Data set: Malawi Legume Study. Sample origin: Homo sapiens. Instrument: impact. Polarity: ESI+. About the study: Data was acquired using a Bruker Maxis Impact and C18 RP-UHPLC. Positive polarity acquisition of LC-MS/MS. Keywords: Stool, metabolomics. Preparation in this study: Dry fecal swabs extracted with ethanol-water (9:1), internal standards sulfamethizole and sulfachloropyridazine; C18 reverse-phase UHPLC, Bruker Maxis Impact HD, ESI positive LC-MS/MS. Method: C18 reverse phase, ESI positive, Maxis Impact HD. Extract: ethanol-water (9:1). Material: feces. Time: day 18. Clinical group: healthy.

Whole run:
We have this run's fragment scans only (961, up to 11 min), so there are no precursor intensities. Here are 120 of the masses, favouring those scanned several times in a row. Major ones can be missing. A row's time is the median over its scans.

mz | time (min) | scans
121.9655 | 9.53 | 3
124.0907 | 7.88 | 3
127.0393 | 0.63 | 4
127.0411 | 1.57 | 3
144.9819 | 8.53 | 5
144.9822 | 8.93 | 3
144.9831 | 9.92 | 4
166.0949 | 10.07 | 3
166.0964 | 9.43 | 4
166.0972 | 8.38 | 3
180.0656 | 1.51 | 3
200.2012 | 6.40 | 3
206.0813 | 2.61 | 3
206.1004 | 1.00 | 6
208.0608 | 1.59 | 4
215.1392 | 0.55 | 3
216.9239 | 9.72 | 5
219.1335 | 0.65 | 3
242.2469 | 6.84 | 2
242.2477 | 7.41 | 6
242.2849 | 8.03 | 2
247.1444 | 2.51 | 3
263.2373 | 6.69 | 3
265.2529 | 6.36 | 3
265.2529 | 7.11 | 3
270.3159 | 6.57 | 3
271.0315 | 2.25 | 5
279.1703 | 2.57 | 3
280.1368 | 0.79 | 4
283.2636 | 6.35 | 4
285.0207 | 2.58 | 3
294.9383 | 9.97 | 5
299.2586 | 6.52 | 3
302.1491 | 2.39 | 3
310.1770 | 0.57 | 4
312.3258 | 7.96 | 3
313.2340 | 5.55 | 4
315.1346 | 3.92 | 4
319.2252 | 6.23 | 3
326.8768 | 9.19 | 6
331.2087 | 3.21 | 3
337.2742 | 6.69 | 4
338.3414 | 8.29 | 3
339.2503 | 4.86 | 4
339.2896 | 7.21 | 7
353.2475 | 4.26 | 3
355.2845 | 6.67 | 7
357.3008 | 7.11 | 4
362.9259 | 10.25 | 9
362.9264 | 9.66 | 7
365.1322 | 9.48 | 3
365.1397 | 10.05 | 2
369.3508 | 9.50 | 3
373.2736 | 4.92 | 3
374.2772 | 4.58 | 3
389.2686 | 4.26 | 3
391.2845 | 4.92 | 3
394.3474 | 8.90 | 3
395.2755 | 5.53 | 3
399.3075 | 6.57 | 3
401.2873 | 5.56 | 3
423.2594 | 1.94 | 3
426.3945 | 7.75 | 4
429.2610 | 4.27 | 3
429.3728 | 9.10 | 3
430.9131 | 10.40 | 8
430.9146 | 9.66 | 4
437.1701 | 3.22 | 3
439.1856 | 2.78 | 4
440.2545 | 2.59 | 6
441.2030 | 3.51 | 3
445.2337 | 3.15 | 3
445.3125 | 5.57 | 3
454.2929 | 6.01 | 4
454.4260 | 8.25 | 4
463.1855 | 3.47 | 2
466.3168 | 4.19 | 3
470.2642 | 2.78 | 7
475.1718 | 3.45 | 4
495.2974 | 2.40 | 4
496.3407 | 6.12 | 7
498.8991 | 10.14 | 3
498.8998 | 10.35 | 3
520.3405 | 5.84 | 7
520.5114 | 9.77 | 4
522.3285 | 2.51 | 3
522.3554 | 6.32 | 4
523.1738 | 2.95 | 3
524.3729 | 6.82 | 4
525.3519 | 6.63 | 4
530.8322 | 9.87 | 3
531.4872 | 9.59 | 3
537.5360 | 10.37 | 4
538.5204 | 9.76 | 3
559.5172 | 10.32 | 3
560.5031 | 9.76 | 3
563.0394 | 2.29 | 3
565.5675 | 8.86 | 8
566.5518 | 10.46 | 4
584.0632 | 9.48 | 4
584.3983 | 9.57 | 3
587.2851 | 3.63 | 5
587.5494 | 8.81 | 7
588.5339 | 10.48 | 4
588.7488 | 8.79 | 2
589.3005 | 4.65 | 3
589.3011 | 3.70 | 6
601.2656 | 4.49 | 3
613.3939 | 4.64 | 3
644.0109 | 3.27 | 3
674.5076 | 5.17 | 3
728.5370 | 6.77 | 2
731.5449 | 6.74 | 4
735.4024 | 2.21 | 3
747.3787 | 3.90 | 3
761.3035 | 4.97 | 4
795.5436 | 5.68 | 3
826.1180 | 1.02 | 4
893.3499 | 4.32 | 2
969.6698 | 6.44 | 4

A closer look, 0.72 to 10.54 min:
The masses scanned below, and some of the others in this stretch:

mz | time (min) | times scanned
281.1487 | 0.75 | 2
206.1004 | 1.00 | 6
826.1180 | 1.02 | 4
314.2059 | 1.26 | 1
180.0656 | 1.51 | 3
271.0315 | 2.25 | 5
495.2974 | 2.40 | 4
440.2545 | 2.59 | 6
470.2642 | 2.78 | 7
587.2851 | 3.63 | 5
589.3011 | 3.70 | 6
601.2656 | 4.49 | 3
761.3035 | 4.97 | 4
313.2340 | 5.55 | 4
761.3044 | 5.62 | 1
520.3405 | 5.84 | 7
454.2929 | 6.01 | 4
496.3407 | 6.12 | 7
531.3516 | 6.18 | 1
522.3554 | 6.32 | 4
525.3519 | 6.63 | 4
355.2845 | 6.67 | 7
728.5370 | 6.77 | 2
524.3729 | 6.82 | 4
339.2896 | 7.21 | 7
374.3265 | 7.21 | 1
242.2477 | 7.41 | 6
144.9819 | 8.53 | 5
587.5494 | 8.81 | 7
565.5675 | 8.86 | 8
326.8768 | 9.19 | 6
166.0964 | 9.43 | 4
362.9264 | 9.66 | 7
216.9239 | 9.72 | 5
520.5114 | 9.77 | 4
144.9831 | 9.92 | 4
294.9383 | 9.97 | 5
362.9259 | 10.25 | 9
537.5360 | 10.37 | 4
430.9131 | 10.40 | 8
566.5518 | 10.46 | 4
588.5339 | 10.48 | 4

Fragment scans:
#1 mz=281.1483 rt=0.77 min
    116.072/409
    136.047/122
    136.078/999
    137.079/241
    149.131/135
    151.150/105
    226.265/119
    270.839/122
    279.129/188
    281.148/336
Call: Composition C14H21N2O4+; not identified further. This scan alone may not settle the call. Some main peaks are unassigned, so the spectrum may be mixed.

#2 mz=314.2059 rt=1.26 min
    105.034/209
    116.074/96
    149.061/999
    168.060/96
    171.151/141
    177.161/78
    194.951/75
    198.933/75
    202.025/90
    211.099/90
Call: Best ion formula, uncertain: C15H28N3O4+. The call may need more than this one scan.
Possible structures for C15H27N3O4 [M+H]+ (probability): Val-Val-Pro, CC(C)C(N)C(=O)NC(C(=O)N1CCCC1C(=O)O)C(C)C, p=0.15; other, p=0.85
Peaks: 105.034: C7H5O+; 149.061: C9H9O2+; 171.151: C9H19N2O+; 177.161: C8H21N2O2+

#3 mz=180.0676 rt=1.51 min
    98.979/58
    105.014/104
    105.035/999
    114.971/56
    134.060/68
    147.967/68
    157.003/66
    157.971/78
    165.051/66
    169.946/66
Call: Best ion formula, uncertain: C6H14NO3S+. Another ion of the same compound would help confirm this. Some main peaks are unassigned, so the spectrum may be mixed.

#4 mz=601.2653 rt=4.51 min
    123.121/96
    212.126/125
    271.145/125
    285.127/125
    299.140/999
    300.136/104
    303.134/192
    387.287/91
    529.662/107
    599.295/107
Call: Best ion formula, uncertain: C33H37N4O7+. Class: Tetrapyrroles and derivatives.
Peaks: 212.126: C6H18N3O5+; 271.145: C16H19N2O2+; 285.127: C21H17O+; 299.140: C17H19N2O3+; 300.136: C16H18N3O3+; 303.134: C16H19N2O4+

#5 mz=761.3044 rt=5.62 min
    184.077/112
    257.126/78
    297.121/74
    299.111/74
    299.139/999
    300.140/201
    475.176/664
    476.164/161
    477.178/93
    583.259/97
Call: C39H45N4O12+; most likely C39H44N4O12 as [M+H]+. No structure assigned. This scan alone may not settle the call.
Possible structures for C39H44N4O12 [M+H]+ (probability): Bilirubin glucuronide, C=CC1=C(C)C(=Cc2[nH]c(Cc3[nH]c(C=C4NC(=O)C(C)=C4C=C)c(C)c3CCC(=O)O)c(CCC(=O)OC3OC(C(=O)O)C(O)C(O)C3O)c2C)NC1=O, p=0.16; mono(glucosyluronic acid)bilirubin, C=CC1=C(C)C(=Cc2[nH]c(Cc3[nH]c(C=C4NC(=O)C(C)=C4C=C)c(C)c3CCC(=O)OC3OC(C(=O)O)C(O)C(O)C3O)c(CCC(=O)O)c2C)NC1=O, p=0.09; C=CC1=C(C)C(=Cc2[nH]c(Cc3[nH]c(C=C4NC(=O)C(C)=C4C=C)c(C)c3CCC(=O)O)c(CCC(=O)OC3C(O)OC(C(=O)O)C(O)C3O)c2C)NC1=O, p=0.04; C=CC1=C(C)C(=CC2=NC(Cc3[nH]c(C=C4NC(=O)C(C)=C4C=C)c(C)c3CCC(=O)OC3OC(C(=O)O)C(O)C(O)C3O)C(CCC(=O)O)=C2C)NC1=O, p=0.04; other, p=0.67
Peaks: 184.077: C12H10NO+; 257.126: C10H17N4O4+; 299.139: C17H19N2O3+

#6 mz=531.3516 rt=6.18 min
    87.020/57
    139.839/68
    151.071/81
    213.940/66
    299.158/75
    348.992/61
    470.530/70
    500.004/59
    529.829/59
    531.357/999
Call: Composition C26H52NaO9+; not identified further. Another ion of the same compound would help confirm this.

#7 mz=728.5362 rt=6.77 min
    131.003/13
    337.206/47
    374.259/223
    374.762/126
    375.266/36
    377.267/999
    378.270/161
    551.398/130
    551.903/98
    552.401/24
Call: Candidate ion formulas, none certain: C37H80NO8P2+ 0.15.

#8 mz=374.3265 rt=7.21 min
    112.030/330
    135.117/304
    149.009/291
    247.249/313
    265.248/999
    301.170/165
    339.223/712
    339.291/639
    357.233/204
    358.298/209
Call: Best ion formula, uncertain: C21H44NO4+. Some main peaks are unassigned, so the spectrum may be mixed.

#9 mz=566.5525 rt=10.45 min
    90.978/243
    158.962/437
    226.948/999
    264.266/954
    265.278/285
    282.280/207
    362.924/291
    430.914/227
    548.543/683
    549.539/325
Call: Composition C36H72NO3+; not identified further. Some main peaks are unassigned, so the spectrum may be mixed.

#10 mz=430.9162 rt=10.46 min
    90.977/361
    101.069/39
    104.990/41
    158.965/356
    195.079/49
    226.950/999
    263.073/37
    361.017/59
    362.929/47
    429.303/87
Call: Likely salt cluster ion.

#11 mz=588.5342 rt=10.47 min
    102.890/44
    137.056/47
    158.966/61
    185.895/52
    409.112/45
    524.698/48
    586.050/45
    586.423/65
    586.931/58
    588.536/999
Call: Best ion formula, uncertain: C38H70NO3+. This scan alone may not settle the call.

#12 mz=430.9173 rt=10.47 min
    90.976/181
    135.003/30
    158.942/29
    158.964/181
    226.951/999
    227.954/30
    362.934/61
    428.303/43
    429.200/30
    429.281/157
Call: Likely salt cluster ion.

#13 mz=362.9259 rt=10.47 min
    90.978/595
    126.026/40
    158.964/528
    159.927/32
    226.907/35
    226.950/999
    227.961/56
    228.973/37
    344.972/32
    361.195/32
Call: Likely salt cluster ion.

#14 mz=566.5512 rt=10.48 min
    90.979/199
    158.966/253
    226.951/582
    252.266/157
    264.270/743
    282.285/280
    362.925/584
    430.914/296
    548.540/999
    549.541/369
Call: Composition C36H72NO3+; not identified further. This scan alone may not settle the call. Some main peaks are unassigned, so the spectrum may be mixed.

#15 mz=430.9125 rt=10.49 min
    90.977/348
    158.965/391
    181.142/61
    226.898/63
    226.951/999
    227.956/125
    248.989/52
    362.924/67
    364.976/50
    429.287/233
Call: Likely salt cluster ion.

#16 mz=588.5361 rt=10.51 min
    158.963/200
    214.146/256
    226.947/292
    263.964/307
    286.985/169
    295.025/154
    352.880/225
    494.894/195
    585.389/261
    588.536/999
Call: Best ion formula, uncertain: C38H70NO3+. This scan alone may not settle the call.

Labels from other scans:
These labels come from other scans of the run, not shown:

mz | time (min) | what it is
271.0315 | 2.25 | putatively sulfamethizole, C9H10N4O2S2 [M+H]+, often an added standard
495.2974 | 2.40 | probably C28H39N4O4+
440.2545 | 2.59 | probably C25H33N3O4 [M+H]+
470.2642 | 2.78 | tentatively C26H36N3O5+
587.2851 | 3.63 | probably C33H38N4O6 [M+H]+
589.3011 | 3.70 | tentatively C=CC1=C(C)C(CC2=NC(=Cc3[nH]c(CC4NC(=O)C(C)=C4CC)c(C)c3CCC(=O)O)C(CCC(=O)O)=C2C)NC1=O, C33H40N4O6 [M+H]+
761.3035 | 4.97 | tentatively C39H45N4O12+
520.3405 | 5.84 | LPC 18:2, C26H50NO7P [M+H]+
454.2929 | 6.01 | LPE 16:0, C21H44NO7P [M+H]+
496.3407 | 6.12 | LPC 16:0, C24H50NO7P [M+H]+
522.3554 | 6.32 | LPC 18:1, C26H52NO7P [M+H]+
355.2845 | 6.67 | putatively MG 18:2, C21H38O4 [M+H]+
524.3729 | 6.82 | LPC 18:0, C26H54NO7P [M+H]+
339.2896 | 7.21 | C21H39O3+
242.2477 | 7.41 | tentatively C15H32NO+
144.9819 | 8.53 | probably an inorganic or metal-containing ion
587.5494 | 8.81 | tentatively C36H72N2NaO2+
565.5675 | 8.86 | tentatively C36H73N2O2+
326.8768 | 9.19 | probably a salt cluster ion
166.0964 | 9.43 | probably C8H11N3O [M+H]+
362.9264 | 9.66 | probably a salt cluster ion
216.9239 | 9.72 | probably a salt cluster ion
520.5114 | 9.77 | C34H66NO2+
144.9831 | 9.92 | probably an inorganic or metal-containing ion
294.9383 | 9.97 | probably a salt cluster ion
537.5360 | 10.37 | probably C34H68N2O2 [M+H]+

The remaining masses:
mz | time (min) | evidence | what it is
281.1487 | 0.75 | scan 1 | probably C14H21N2O4+ (the spectrum may be mixed)
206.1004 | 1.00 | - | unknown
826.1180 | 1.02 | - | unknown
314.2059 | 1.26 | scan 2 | tentatively C15H28N3O4+
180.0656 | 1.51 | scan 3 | tentatively C6H14NO3S+ (the spectrum may be mixed)
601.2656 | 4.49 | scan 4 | tentatively C33H37N4O7+
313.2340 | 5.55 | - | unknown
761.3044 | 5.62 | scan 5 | probably C39H44N4O12 [M+H]+
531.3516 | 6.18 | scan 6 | probably C26H52NaO9+
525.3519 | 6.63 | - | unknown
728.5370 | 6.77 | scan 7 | unknown
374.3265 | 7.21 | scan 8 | tentatively C21H44NO4+ (the spectrum may be mixed)
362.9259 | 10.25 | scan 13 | probably a salt cluster ion
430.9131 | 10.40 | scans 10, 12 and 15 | probably a salt cluster ion
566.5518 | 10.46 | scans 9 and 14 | probably C36H72NO3+ (the spectrum may be mixed)
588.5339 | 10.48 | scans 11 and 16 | tentatively C38H70NO3+